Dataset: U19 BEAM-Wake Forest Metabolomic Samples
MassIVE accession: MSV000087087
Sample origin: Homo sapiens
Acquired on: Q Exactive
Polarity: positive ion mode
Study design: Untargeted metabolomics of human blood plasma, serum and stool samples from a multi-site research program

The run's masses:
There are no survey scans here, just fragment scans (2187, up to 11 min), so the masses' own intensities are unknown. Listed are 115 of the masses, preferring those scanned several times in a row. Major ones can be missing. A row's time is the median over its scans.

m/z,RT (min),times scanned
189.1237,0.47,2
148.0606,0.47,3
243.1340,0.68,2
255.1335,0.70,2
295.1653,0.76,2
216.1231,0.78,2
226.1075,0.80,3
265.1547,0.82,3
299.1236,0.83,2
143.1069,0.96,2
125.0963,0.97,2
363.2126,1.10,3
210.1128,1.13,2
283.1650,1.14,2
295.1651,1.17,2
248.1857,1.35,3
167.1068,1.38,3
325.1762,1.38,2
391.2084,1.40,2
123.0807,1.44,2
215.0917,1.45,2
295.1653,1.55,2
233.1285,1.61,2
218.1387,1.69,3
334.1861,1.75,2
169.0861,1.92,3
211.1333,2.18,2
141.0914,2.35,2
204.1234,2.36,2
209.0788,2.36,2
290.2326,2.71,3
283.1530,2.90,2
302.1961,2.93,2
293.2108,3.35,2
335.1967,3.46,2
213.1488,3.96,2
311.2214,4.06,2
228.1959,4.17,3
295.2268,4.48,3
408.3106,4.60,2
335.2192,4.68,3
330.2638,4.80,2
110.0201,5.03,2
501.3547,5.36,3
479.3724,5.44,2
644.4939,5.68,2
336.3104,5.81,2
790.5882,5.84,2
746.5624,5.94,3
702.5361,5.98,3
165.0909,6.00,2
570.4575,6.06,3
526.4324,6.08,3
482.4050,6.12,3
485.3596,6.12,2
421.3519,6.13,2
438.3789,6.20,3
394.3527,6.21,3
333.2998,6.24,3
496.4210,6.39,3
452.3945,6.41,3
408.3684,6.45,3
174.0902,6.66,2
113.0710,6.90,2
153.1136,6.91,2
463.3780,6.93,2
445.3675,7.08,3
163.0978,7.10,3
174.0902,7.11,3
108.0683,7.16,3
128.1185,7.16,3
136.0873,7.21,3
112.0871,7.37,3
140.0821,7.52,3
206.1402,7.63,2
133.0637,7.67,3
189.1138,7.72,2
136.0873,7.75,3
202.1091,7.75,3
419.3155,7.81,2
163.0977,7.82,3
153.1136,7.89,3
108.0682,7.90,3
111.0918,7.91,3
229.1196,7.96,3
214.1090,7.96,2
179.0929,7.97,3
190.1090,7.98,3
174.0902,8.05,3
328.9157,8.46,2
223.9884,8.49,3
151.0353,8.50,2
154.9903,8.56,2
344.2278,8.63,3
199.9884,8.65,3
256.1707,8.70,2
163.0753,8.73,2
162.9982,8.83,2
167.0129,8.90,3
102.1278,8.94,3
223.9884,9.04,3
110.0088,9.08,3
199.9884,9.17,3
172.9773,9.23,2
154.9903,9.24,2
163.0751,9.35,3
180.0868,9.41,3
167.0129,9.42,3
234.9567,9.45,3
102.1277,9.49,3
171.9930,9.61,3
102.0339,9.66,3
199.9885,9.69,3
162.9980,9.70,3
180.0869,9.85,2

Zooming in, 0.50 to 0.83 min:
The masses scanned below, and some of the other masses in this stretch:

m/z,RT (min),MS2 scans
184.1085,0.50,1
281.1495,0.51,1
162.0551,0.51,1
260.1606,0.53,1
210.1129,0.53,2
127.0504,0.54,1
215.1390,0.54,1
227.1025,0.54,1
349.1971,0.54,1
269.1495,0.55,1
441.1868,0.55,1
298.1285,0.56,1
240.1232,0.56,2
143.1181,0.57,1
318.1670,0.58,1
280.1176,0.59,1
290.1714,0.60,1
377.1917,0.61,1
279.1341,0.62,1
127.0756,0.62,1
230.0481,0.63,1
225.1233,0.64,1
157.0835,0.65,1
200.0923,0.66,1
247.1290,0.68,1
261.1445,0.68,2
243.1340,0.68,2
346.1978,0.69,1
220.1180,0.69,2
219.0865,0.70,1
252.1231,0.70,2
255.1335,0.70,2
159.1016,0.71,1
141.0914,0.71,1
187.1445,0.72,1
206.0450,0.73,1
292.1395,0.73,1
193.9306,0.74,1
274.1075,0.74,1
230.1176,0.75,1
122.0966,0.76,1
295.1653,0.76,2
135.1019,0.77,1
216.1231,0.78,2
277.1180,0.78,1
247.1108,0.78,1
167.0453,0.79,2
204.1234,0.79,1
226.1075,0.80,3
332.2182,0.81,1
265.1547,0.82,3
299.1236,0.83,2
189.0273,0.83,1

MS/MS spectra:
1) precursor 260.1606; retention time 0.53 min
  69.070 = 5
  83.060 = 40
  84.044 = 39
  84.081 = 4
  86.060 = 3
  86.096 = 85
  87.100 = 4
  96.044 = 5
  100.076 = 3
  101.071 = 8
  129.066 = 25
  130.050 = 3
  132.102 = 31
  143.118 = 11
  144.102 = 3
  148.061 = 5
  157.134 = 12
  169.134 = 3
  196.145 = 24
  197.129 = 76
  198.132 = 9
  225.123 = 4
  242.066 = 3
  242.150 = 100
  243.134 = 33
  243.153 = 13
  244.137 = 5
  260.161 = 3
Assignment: Likely formula C11H21N3O4 ([M+H]+, ion C11H22N3O4+). Class: Carboxylic acids and derivatives.
Annotated peaks:
260.161 C11H22N3O4+ precursor
243.134 C11H19N2O4+ (loss of NH3)
242.150 C11H20N3O3+ (loss of H2O)
225.123 C11H17N2O3+ (loss of H2O + NH3)
197.129 C10H17N2O2+ (loss of CH5NO2)
196.145 C10H18N3O+ (loss of CH2O2 + H2O)
157.134 C8H17N2O+
148.061 C5H10NO4+
143.118 C7H15N2O+
132.102 C6H14NO2+
129.066 C5H9N2O2+
101.071 C4H9N2O+
96.044 C5H6NO+
86.096 C5H12N+
84.044 C4H6NO+
83.060 C4H7N2+
69.070 C5H9+
Structure candidates for C11H21N3O4 [M+H]+, most likely first:
0.10 Gln-Ile, CCC(C)C(NC(=O)C(N)CCC(N)=O)C(=O)O
0.06 Gln-Leu, CC(C)CC(NC(=O)C(N)CCC(N)=O)C(=O)O
0.84 other

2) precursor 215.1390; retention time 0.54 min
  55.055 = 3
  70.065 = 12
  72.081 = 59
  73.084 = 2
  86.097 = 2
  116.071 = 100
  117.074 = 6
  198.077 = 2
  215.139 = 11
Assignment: Neutral formula C10H18N2O3 ([M+H]+); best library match Valylproline, SMILES CC(C)C(N)C(=O)N1CCCC1C(=O)O. Compound class: Organic acids and derivatives / Carboxylic acids and derivatives.
Annotated peaks:
215.139 C10H19N2O3+ precursor
116.071 C5H10NO2+ (piece *N1CCCC1C(=O)O)
86.097 C5H12N+
72.081 C4H10N+ valine immonium
70.065 C4H8N+ pyrrolinium (proline/pyrrolidine immonium)
55.055 C4H7+

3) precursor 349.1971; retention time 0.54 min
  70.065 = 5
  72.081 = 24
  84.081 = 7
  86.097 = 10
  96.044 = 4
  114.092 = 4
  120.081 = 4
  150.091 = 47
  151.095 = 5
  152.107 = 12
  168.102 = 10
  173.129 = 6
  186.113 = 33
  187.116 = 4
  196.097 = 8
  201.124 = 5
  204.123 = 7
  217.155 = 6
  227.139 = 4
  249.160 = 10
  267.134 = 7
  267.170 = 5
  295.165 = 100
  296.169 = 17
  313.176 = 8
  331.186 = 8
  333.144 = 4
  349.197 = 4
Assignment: Likely formula C15H28N2O7 ([M+H]+, ion C15H29N2O7+). Class: Carboxylic acids and derivatives.
Annotated peaks:
349.197 C15H29N2O7+ precursor
331.186 C15H27N2O6+ (loss of H2O)
313.176 C15H25N2O5+ (loss of 2 H2O)
295.165 C15H23N2O4+ (loss of 3 H2O)
267.170 C14H23N2O3+
267.134 C13H19N2O4+
249.160 C14H21N2O2+
217.155 C10H21N2O3+
204.123 C9H18NO4+
201.124 C9H17N2O3+
186.113 C9H16NO3+
173.129 C8H17N2O2+
168.102 C9H14NO2+
152.107 C9H14NO+
150.091 C9H12NO+
86.097 C5H12N+
84.081 C5H10N+
72.081 C4H10N+
70.065 C4H8N+

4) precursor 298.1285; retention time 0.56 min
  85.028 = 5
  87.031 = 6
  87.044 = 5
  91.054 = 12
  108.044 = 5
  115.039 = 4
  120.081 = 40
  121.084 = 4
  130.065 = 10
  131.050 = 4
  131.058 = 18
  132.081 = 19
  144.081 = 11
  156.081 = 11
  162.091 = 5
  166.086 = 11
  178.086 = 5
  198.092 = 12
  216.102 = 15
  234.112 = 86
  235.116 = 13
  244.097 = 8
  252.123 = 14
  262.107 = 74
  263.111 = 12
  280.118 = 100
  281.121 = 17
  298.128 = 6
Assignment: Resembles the [M+H]+ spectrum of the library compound (O=CC(NC(Cc1ccccc1)C(=O)O)C(O)C(O)C(O)CO, m/z 328.1391); the precursor differs by -CH2O. Likely C14H19NO6, observed as [M+H]+. The scaffold is a hypothesis.
Annotated peaks:
298.128 C14H20NO6+ precursor
280.118 C14H18NO5+ (loss of H2O)
262.107 C14H16NO4+ (loss of 2 H2O)
252.123 C13H18NO4+ (loss of CH2O2)
244.097 C14H14NO3+ (loss of 3 H2O)
234.112 C13H16NO3+ (loss of CH2O2 + H2O)
216.102 C13H14NO2+
198.092 C13H12NO+
178.086 C10H12NO2+
166.086 C9H12NO2+
162.091 C10H12NO+
156.081 C11H10N+
144.081 C10H10N+
132.081 C9H10N+
131.050 C9H7O+
130.065 C9H8N+
120.081 C8H10N+
91.054 C7H7+
87.044 C4H7O2+
85.028 C4H5O2+

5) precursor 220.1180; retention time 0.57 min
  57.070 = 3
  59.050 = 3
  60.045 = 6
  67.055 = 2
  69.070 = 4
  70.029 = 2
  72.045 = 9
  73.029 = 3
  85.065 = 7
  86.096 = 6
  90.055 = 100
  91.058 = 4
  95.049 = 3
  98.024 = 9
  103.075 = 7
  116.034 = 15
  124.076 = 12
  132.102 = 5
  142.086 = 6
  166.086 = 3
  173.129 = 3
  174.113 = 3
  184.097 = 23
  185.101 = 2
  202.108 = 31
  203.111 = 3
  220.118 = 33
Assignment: Putatively pantothenic acid (C9H17NO5, [M+H]+): CC(C)(CO)C(O)C(=O)NCCC(=O)O. Class: Organooxygen compounds.
Annotated peaks:
220.118 C9H18NO5+ precursor
202.108 C9H16NO4+ (loss of H2O)
184.097 C9H14NO3+ (loss of 2 H2O)
174.113 C8H16NO3+ (loss of CH2O2)
166.086 C9H12NO2+ (loss of 3 H2O)
142.086 C7H12NO2+ (loss of C2H6O3)
124.076 C7H10NO+
116.034 C4H6NO3+ (piece *C(=O)NCCC(=O)O)
103.075 C5H11O2+ (piece *C(O)C(C)(C)CO)
98.024 C4H4NO2+
95.049 C6H7O+
90.055 C3H8NO2+
86.096 C5H12N+
85.065 C5H9O+
73.029 C3H5O2+
72.045 C3H6NO+
70.029 C3H4NO+
69.070 C5H9+
67.055 C5H7+
59.050 C3H7O+
57.070 C4H9+

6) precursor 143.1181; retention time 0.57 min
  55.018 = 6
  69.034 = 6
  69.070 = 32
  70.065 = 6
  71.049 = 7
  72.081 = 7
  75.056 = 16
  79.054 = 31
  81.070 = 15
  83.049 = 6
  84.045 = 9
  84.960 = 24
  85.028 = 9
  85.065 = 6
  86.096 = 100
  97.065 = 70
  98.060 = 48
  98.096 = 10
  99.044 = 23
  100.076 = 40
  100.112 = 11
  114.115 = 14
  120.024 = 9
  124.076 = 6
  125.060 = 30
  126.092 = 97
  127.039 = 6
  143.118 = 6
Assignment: The ion is C7H15N2O+.
Annotated peaks:
143.118 C7H15N2O+ precursor
126.092 C7H12NO+ (loss of NH3)
100.112 C6H14N+ (loss of HNCO)
100.076 C5H10NO+ (loss of C2H5N)
98.096 C6H12N+ (loss of CH3NO)
98.060 C5H8NO+ (loss of C2H7N)
97.065 C6H9O+ (loss of CH6N2)
86.096 C5H12N+ (loss of C2H3NO)
85.065 C5H9O+ (loss of C2H6N2)
84.045 C4H6NO+ (loss of C3H9N)
83.049 C5H7O+ (loss of C2H8N2)
81.070 C6H9+ (loss of CH6N2O)
79.054 C6H7+
75.056 C2H7N2O+ (loss of C5H8)
72.081 C4H10N+ (loss of C3H5NO)
71.049 C4H7O+ (loss of C3H8N2)
70.065 C4H8N+ (loss of C3H7NO)
69.070 C5H9+ (loss of C2H6N2O)
69.034 C4H5O+ (loss of C3H10N2)
55.018 C3H3O+ (loss of C4H12N2)

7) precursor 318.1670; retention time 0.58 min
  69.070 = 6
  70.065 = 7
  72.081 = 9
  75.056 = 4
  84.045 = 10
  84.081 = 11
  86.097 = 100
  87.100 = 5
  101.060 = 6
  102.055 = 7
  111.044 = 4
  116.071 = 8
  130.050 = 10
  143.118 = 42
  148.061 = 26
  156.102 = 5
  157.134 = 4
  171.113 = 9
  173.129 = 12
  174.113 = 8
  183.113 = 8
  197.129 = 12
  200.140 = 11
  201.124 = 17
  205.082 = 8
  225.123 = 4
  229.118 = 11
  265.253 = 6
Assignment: Likely formula C13H23N3O6 ([M+H]+, ion C13H24N3O6+).
Annotated peaks:
229.118 C10H17N2O4+ (loss of C3H7NO2)
225.123 C11H17N2O3+ (loss of C2H7NO3)
205.082 C7H13N2O5+
201.124 C9H17N2O3+
200.140 C9H18N3O2+
197.129 C10H17N2O2+
183.113 C9H15N2O2+
174.113 C8H16NO3+
173.129 C8H17N2O2+
171.113 C8H15N2O2+
157.134 C8H17N2O+
156.102 C8H14NO2+
148.061 C5H10NO4+
143.118 C7H15N2O+
130.050 C5H8NO3+
116.071 C5H10NO2+
111.044 C6H7O2+
102.055 C4H8NO2+
101.060 C5H9O2+
86.097 C5H12N+
84.081 C5H10N+
84.045 C4H6NO+
75.056 C2H7N2O+
72.081 C4H10N+
70.065 C4H8N+
69.070 C5H9+

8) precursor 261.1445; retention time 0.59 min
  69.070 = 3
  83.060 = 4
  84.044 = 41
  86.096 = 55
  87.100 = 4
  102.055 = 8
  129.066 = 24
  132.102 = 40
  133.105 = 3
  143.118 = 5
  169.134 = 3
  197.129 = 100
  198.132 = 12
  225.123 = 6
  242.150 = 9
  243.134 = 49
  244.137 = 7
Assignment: Likely formula C11H20N2O5 ([M+H]+, ion C11H21N2O5+). Class: Carboxylic acids and derivatives.
Annotated peaks:
243.134 C11H19N2O4+ (loss of H2O)
225.123 C11H17N2O3+ (loss of 2 H2O)
197.129 C10H17N2O2+ (loss of CH2O2 + H2O)
143.118 C7H15N2O+
132.102 C6H14NO2+
129.066 C5H9N2O2+
102.055 C4H8NO2+
86.096 C5H12N+
84.044 C4H6NO+
Structure candidates for C11H20N2O5 [M+H]+, most likely first:
0.43 glutamylisoleucine, CCC(C)C(NC(=O)C(N)CCC(=O)O)C(=O)O
0.03 Glu-Leu, CC(C)CC(NC(=O)C(N)CCC(=O)O)C(=O)O
0.03 gamma-Glu-Ile, CCC(C)C(NC(=O)CCC(N)C(=O)O)C(=O)O
0.51 other

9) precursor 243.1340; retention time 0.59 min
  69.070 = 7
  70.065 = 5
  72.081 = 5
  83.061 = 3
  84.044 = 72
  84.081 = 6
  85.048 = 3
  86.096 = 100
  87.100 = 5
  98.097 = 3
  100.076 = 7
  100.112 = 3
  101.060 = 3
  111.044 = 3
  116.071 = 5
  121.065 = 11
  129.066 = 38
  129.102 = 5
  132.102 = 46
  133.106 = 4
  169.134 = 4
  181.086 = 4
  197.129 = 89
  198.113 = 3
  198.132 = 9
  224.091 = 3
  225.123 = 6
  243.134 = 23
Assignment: Appears at about the same time as scan 8, and together they fit one molecule, C11H20N2O5, as [M+H]+ there and [M+H-H2O]+ here. That would make the ion C11H19N2O4+.
Annotated peaks:
243.134 C11H19N2O4+ precursor
225.123 C11H17N2O3+ (loss of H2O)
197.129 C10H17N2O2+ (loss of CH2O2)
169.134 C9H17N2O+ (loss of C2H2O3)
132.102 C6H14NO2+
129.066 C5H9N2O2+
116.071 C5H10NO2+
100.112 C6H14N+
100.076 C5H10NO+
86.096 C5H12N+
84.081 C5H10N+
84.044 C4H6NO+
72.081 C4H10N+
70.065 C4H8N+
69.070 C5H9+

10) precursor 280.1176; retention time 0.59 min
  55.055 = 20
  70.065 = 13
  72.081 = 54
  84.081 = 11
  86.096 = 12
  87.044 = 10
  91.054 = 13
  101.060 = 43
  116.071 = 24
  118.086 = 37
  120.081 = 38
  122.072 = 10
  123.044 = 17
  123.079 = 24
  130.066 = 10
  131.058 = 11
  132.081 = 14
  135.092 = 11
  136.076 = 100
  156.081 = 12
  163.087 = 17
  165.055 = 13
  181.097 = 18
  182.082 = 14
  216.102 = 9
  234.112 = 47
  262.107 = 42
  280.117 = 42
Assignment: The ion is C14H18NO5+. Class: Carboxylic acids and derivatives.
Annotated peaks:
280.117 C14H18NO5+ precursor
262.107 C14H16NO4+ (loss of H2O)
234.112 C13H16NO3+ (loss of CH2O2)
216.102 C13H14NO2+ (loss of CH2O2 + H2O)
182.082 C9H12NO3+ (loss of C5H6O2)
165.055 C9H9O3+
156.081 C11H10N+
136.076 C8H10NO+
132.081 C9H10N+
130.066 C9H8N+
123.044 C7H7O2+
120.081 C8H10N+
118.086 C5H12NO2+
116.071 C5H10NO2+
101.060 C5H9O2+
91.054 C7H7+
87.044 C4H7O2+
86.096 C5H12N+
84.081 C5H10N+
72.081 C4H10N+
70.065 C4H8N+
55.055 C4H7+

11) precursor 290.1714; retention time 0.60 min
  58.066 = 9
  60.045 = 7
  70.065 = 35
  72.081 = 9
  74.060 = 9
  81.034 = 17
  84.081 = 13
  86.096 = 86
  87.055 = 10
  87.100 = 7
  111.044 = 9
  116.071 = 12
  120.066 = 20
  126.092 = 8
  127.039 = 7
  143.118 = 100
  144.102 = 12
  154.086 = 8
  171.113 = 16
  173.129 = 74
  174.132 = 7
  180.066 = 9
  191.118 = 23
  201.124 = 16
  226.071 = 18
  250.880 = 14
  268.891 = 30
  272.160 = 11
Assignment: Likely formula C12H23N3O5 ([M+H]+, ion C12H24N3O5+).
Annotated peaks:
272.160 C12H22N3O4+ (loss of H2O)
201.124 C9H17N2O3+ (loss of C3H7NO2)
191.118 C11H15N2O+
180.066 C9H10NO3+
173.129 C8H17N2O2+
171.113 C8H15N2O2+
154.086 C8H12NO2+
144.102 C7H14NO2+
143.118 C7H15N2O+
127.039 C6H7O3+
126.092 C7H12NO+
120.066 C4H10NO3+
116.071 C5H10NO2+
111.044 C6H7O2+
87.055 C3H7N2O+
86.096 C5H12N+
84.081 C5H10N+
81.034 C5H5O+
74.060 C3H8NO+
72.081 C4H10N+
70.065 C4H8N+
60.045 C2H6NO+
58.066 C3H8N+

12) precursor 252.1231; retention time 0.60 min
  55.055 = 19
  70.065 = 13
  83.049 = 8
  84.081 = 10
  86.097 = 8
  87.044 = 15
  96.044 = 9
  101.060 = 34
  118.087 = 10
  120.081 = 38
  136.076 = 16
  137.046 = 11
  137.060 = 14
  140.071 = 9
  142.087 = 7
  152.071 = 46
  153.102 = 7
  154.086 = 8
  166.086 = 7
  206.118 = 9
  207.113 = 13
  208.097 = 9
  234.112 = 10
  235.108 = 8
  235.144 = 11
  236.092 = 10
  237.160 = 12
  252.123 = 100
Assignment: The ion is C13H18NO4+.
Annotated peaks:
252.123 C13H18NO4+ precursor
236.092 C12H14NO4+ (loss of CH4)
234.112 C13H16NO3+ (loss of H2O)
208.097 C11H14NO3+ (loss of C2H4O)
206.118 C12H16NO2+ (loss of CH2O2)
166.086 C9H12NO2+ (loss of C4H6O2)
154.086 C8H12NO2+ (loss of C5H6O2)
152.071 C8H10NO2+
142.087 C7H12NO2+
140.071 C7H10NO2+
137.060 C8H9O2+
136.076 C8H10NO+
120.081 C8H10N+
118.087 C5H12NO2+
101.060 C5H9O2+
96.044 C5H6NO+
87.044 C4H7O2+
86.097 C5H12N+
84.081 C5H10N+
83.049 C5H7O+
70.065 C4H8N+
55.055 C4H7+

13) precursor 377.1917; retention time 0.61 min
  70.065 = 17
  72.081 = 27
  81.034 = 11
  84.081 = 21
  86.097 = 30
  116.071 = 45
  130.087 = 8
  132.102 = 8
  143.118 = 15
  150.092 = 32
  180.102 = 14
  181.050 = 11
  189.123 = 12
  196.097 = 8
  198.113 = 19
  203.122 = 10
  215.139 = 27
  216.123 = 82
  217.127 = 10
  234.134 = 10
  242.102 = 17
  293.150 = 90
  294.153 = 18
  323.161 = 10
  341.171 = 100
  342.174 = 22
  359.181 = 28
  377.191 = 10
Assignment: Likely formula C16H28N2O8 ([M+H]+, ion C16H29N2O8+). Class: Carboxylic acids and derivatives.
Annotated peaks:
377.191 C16H29N2O8+ precursor
359.181 C16H27N2O7+ (loss of H2O)
341.171 C16H25N2O6+ (loss of 2 H2O)
323.161 C16H23N2O5+ (loss of 3 H2O)
293.150 C15H21N2O4+
242.102 C11H16NO5+
234.134 C10H20NO5+
216.123 C10H18NO4+
215.139 C10H19N2O3+
198.113 C10H16NO3+
196.097 C10H14NO3+
189.123 C8H17N2O3+
181.050 C9H9O4+
180.102 C10H14NO2+
150.092 C9H12NO+
143.118 C7H15N2O+
132.102 C6H14NO2+
130.087 C6H12NO2+
116.071 C5H10NO2+
86.097 C5H12N+
84.081 C5H10N+
81.034 C5H5O+
72.081 C4H10N+
70.065 C4H8N+

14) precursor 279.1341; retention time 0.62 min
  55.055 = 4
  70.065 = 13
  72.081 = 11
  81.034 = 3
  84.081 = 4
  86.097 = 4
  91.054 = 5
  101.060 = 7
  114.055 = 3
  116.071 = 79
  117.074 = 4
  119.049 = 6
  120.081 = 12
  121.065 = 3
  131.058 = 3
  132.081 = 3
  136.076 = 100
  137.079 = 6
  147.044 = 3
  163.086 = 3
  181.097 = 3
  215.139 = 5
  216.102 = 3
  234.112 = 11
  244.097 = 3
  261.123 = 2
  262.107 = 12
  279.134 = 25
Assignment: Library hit: tyrosyl-proline; C14H18N2O4; [M+H]+; NC(Cc1ccc(O)cc1)C(=O)N1CCCC1C(=O)O. Class: Carboxylic acids and derivatives.
Annotated peaks:
279.134 C14H19N2O4+ precursor
262.107 C14H16NO4+ (loss of NH3)
234.112 C13H16NO3+ (loss of CH3NO)
216.102 C13H14NO2+ (loss of CH5NO2)
147.044 C9H7O2+
136.076 C8H10NO+ tyrosine immonium
132.081 C9H10N+
121.065 C8H9O+
120.081 C8H10N+ phenylalanine immonium
119.049 C8H7O+
116.071 C5H10NO2+ (piece *N1CCCC1C(=O)O)
114.055 C5H8NO2+ (piece *N1CCCC1C(=O)O)
91.054 C7H7+ benzyl/tropylium
86.097 C5H12N+
84.081 C5H10N+
72.081 C4H10N+
70.065 C4H8N+ pyrrolinium (proline/pyrrolidine immonium)

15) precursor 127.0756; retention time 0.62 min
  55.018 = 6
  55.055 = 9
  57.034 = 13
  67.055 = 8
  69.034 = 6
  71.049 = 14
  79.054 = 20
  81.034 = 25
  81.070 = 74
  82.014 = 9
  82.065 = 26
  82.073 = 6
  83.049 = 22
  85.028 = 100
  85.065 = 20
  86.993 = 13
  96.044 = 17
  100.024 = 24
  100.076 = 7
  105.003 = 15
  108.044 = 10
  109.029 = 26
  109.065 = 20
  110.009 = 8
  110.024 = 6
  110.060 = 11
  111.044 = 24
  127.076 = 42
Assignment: The ion is C7H11O2+.
Annotated peaks:
127.076 C7H11O2+ precursor
111.044 C6H7O2+ (loss of CH4)
109.065 C7H9O+ (loss of H2O)
85.065 C5H9O+ (loss of C2H2O)
85.028 C4H5O2+ (loss of C3H6)
83.049 C5H7O+ (loss of C2H4O)
81.070 C6H9+ (loss of CH2O2)
81.034 C5H5O+ (loss of C2H6O)
79.054 C6H7+ (loss of CH4O2)
71.049 C4H7O+ (loss of C3H4O)
69.034 C4H5O+ (loss of C3H6O)
67.055 C5H7+ (loss of C2H4O2)
57.034 C3H5O+ (loss of C4H6O)
55.055 C4H7+ (loss of C3H4O2)
55.018 C3H3O+ (loss of C4H8O)

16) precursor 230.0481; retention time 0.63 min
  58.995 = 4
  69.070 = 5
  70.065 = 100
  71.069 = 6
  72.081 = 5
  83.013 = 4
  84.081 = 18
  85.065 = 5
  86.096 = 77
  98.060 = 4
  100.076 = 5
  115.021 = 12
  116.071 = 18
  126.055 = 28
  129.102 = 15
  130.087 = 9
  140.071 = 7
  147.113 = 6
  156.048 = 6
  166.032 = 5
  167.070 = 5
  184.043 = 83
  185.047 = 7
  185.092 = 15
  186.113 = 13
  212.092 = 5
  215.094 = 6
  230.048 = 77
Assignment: Likely formula C9H11NO4S ([M+H]+, ion C9H12NO4S+). Class: Carboxylic acids and derivatives.
Annotated peaks:
230.048 C9H12NO4S+ precursor
184.043 C8H10NO2S+ (loss of CH2O2)
167.070 C9H11O3+ (loss of HNOS)
166.032 C8H8NOS+ (loss of CH2O2 + H2O)
156.048 C7H10NOS+ (loss of C2H2O3)
140.071 C7H10NO2+ (loss of C2H2O2S)
130.087 C6H12NO2+ (loss of C3O2S)
126.055 C6H8NO2+
116.071 C5H10NO2+
115.021 C5H7OS+
100.076 C5H10NO+
85.065 C5H9O+
84.081 C5H10N+
70.065 C4H8N+
69.070 C5H9+
58.995 C2H3S+
Structure candidates for C9H11NO4S [M+H]+, most likely first:
0.07 CC1=C(C)C(=O)N(C(CS)C(=O)O)C1=O (in silico)
0.05 CC1=C(O)C(=O)C2(C)SCC(C(=O)O)N12
0.88 other

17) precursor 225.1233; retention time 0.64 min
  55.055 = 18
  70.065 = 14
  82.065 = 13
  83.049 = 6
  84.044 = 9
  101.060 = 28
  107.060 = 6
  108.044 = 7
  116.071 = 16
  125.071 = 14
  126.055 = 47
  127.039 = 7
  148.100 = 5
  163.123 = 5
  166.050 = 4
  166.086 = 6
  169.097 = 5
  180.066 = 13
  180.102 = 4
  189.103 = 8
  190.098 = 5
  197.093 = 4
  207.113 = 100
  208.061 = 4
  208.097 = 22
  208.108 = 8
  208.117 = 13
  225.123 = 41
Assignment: Likely formula C11H16N2O3 ([M+H]+, ion C11H17N2O3+).
Annotated peaks:
225.123 C11H17N2O3+ precursor
208.097 C11H14NO3+ (loss of NH3)
207.113 C11H15N2O2+ (loss of H2O)
189.103 C11H13N2O+ (loss of 2 H2O)
180.066 C9H10NO3+ (loss of C2H7N)
169.097 C8H13N2O2+ (loss of C3H4O)
166.086 C9H12NO2+ (loss of C2H5NO)
166.050 C8H8NO3+ (loss of C3H9N)
163.123 C10H15N2+ (loss of CH2O3)
127.039 C6H7O3+ (loss of C5H10N2)
126.055 C6H8NO2+ (loss of C5H9NO)
125.071 C6H9N2O+
116.071 C5H10NO2+
108.044 C6H6NO+
107.060 C6H7N2+
101.060 C5H9O2+
84.044 C4H6NO+
83.049 C5H7O+
82.065 C5H8N+
70.065 C4H8N+
55.055 C4H7+

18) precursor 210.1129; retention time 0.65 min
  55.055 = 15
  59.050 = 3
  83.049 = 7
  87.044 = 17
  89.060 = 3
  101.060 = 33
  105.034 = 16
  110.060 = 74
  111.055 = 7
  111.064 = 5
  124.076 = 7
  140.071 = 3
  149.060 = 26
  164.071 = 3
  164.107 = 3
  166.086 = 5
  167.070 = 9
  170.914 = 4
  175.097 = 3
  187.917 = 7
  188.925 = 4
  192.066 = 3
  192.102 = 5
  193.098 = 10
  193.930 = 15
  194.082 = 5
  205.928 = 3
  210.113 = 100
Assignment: The ion is C11H16NO3+.
Annotated peaks:
210.113 C11H16NO3+ precursor
194.082 C10H12NO3+ (loss of CH4)
192.102 C11H14NO2+ (loss of H2O)
167.070 C9H11O3+ (loss of C2H5N)
166.086 C9H12NO2+ (loss of C2H4O)
164.107 C10H14NO+ (loss of CH2O2)
164.071 C9H10NO2+ (loss of C2H6O)
149.060 C9H9O2+ (loss of C2H7NO)
140.071 C7H10NO2+ (loss of C4H6O)
124.076 C7H10NO+ (loss of C4H6O2)
110.060 C6H8NO+
105.034 C7H5O+
101.060 C5H9O2+
87.044 C4H7O2+
83.049 C5H7O+
59.050 C3H7O+
55.055 C4H7+

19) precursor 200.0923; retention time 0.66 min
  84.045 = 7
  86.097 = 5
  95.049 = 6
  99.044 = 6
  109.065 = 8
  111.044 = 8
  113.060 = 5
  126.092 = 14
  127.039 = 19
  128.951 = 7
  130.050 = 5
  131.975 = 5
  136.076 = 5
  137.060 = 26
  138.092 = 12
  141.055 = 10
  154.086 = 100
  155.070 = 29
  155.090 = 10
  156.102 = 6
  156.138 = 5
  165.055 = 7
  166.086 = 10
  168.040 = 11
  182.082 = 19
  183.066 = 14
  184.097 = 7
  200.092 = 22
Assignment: The ion is C9H14NO4+.
Annotated peaks:
200.092 C9H14NO4+ precursor
183.066 C9H11O4+ (loss of NH3)
182.082 C9H12NO3+ (loss of H2O)
165.055 C9H9O3+ (loss of H2O + NH3)
156.102 C8H14NO2+ (loss of CO2)
155.070 C8H11O3+ (loss of CH3NO)
154.086 C8H12NO2+ (loss of CH2O2)
141.055 C7H9O3+ (loss of C2H5NO)
138.092 C8H12NO+ (loss of CH2O3)
137.060 C8H9O2+ (loss of CH5NO2)
136.076 C8H10NO+ (loss of CH2O2 + H2O)
130.050 C5H8NO3+ (loss of C4H6O)
127.039 C6H7O3+ (loss of C3H7NO)
126.092 C7H12NO+ (loss of C2H2O3)
113.060 C6H9O2+ (loss of C3H5NO2)
111.044 C6H7O2+ (loss of C3H7NO2)
109.065 C7H9O+ (loss of C2H5NO3)
99.044 C5H7O2+
95.049 C6H7O+
86.097 C5H12N+
84.045 C4H6NO+

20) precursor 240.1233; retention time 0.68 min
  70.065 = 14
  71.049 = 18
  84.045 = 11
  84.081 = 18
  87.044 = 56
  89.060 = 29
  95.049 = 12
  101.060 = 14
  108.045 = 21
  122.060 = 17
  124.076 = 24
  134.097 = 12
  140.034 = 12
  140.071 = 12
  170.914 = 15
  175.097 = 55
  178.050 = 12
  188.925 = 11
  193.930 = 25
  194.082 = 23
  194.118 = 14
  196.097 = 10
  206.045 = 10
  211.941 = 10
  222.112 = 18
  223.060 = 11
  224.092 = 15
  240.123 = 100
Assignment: The ion is C12H18NO4+.
Annotated peaks:
240.123 C12H18NO4+ precursor
224.092 C11H14NO4+ (loss of CH4)
222.112 C12H16NO3+ (loss of H2O)
196.097 C10H14NO3+ (loss of C2H4O)
194.118 C11H16NO2+ (loss of CH2O2)
194.082 C10H12NO3+ (loss of C2H6O)
178.050 C9H8NO3+
175.097 C8H15O4+ (loss of C4H3N)
140.071 C7H10NO2+
140.034 C6H6NO3+
134.097 C9H12N+
124.076 C7H10NO+
122.060 C7H8NO+
108.045 C6H6NO+
101.060 C5H9O2+
95.049 C6H7O+
89.060 C4H9O2+
87.044 C4H7O2+
84.081 C5H10N+
84.045 C4H6NO+
71.049 C4H7O+
70.065 C4H8N+

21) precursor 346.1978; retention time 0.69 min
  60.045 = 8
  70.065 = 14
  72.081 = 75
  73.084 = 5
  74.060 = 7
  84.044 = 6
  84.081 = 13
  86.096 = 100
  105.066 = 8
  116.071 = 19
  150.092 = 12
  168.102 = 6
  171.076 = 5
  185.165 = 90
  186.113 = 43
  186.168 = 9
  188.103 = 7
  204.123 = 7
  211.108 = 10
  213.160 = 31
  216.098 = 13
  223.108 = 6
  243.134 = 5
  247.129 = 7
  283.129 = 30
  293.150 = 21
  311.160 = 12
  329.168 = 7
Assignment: Likely formula C15H27N3O6 ([M+H]+, ion C15H28N3O6+). Class: Polypeptides.
Annotated peaks:
311.160 C15H23N2O5+ (loss of H2O + NH3)
293.150 C15H21N2O4+ (loss of 2 H2O + NH3)
283.129 C13H19N2O5+
247.129 C10H19N2O5+ (loss of C5H9NO)
243.134 C11H19N2O4+
216.098 C8H14N3O4+
213.160 C11H21N2O2+
211.108 C10H15N2O3+
204.123 C9H18NO4+
188.103 C7H14N3O3+
186.113 C9H16NO3+
185.165 C10H21N2O+
171.076 C7H11N2O3+
168.102 C9H14NO2+
150.092 C9H12NO+
116.071 C5H10NO2+
105.066 C3H9N2O2+
86.096 C5H12N+
84.081 C5H10N+
84.044 C4H6NO+
74.060 C3H8NO+
72.081 C4H10N+
70.065 C4H8N+
60.045 C2H6NO+
Structure candidates for C15H27N3O6 [M+H]+, most likely first:
0.07 Val-Leu-Asp, CC(C)CC(NC(=O)C(N)C(C)C)C(=O)NC(CC(=O)O)C(=O)O
0.04 Val-Ile-Asp, CCC(C)C(NC(=O)C(N)C(C)C)C(=O)NC(CC(=O)O)C(=O)O
0.89 other

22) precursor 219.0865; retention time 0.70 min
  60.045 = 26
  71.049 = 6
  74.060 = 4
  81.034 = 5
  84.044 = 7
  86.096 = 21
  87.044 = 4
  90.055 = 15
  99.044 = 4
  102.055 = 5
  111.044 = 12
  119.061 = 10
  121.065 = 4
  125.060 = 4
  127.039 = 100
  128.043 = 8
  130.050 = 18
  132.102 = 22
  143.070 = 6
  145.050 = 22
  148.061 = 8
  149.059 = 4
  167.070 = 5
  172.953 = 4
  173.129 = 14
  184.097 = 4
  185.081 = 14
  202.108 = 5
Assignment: Low-mass fragments fit 148.061 C5H10NO4+, 145.050 C6H9O4+, 143.070 C7H11O3+, 127.039 C6H7O3+, 119.061 C7H7N2+, 111.044 C6H7O2+, 90.055 C3H8NO2+, 84.044 C4H6NO+, 81.034 C5H5O+, 71.049 C4H7O+, 60.045 C2H6NO+. Formula: undetermined. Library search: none.

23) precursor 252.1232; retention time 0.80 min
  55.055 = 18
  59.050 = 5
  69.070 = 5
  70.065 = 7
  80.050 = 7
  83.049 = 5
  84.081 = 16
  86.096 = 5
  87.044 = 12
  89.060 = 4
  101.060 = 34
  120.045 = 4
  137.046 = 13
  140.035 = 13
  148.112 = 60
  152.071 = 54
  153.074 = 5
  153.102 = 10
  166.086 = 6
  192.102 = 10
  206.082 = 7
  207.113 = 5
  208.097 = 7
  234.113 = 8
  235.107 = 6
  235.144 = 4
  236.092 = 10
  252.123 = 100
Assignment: The ion is C13H18NO4+.
Annotated peaks:
252.123 C13H18NO4+ precursor
236.092 C12H14NO4+ (loss of CH4)
234.113 C13H16NO3+ (loss of H2O)
208.097 C11H14NO3+ (loss of C2H4O)
206.082 C11H12NO3+ (loss of C2H6O)
192.102 C11H14NO2+ (loss of C2H4O2)
166.086 C9H12NO2+ (loss of C4H6O2)
152.071 C8H10NO2+
148.112 C10H14N+
140.035 C6H6NO3+
120.045 C7H6NO+
101.060 C5H9O2+
89.060 C4H9O2+
87.044 C4H7O2+
86.096 C5H12N+
84.081 C5H10N+
83.049 C5H7O+
80.050 C5H6N+
70.065 C4H8N+
69.070 C5H9+
59.050 C3H7O+
55.055 C4H7+

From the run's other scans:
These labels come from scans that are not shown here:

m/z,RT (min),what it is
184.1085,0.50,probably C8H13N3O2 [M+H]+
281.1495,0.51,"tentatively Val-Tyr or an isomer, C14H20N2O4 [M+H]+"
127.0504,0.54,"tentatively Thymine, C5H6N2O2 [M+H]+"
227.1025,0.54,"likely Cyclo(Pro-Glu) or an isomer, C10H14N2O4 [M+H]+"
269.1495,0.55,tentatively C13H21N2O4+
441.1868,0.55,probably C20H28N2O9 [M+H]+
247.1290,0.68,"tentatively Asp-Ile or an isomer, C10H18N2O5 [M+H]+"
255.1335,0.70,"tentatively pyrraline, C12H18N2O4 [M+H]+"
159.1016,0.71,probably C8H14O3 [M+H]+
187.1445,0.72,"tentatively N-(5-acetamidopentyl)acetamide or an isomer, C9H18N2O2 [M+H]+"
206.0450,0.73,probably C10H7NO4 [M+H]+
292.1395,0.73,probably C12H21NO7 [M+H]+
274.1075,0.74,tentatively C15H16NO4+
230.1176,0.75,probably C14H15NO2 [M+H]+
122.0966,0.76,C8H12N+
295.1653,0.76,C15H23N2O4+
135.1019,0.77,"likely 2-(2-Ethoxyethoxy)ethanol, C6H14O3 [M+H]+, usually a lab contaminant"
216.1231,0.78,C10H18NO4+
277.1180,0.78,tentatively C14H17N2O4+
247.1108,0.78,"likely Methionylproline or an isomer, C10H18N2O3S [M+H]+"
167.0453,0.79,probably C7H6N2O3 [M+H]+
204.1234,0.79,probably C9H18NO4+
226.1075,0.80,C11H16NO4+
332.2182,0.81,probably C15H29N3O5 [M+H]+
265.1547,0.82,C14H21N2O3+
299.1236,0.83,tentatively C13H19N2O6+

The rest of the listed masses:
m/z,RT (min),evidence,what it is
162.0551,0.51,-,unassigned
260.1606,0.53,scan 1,probably C11H21N3O4 [M+H]+
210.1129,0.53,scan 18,C11H16NO3+
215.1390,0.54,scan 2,"putatively Valylproline, C10H18N2O3 [M+H]+"
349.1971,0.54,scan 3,probably C15H28N2O7 [M+H]+
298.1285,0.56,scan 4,probably C14H19NO6 [M+H]+
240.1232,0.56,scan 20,C12H18NO4+
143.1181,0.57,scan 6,C7H15N2O+
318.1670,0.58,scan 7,probably C13H23N3O6 [M+H]+
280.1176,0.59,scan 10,C14H18NO5+
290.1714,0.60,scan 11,probably C12H23N3O5 [M+H]+
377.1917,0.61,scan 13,probably C16H28N2O8 [M+H]+
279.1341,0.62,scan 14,"putatively tyrosyl-proline, C14H18N2O4 [M+H]+"
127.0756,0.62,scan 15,C7H11O2+
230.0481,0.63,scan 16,probably C9H11NO4S [M+H]+
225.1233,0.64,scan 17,probably C11H16N2O3 [M+H]+
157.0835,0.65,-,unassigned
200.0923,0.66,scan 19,C9H14NO4+
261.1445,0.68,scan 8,probably C11H20N2O5 [M+H]+
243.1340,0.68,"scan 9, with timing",probably [M+H-H2O]+ of the molecule that gives 261.1445 (C11H20N2O5)
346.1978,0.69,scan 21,probably C15H27N3O6 [M+H]+
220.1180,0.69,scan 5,"putatively pantothenic acid, C9H17NO5 [M+H]+"
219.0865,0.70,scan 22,unassigned
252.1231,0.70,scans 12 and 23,C13H18NO4+
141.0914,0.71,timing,probably [M+H-H2O]+ of the molecule that gives 159.1016 (C8H14O3)
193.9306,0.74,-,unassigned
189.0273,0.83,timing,probably [M+Na]+ of the molecule that gives 167.0453 (C7H6N2O3)

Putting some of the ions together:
- At 0.68 min, 2 masses probably come from one molecule, C11H20N2O5: 261.1445 [M+H]+ and 243.1340 [M+H-H2O]+.
- At 0.71 min, 2 masses probably come from one molecule, C8H14O3: 159.1016 [M+H]+ and 141.0914 [M+H-H2O]+.
- At 0.79 min, 2 masses probably come from one molecule, C7H6N2O3: 167.0453 [M+H]+ and 189.0273 [M+Na]+.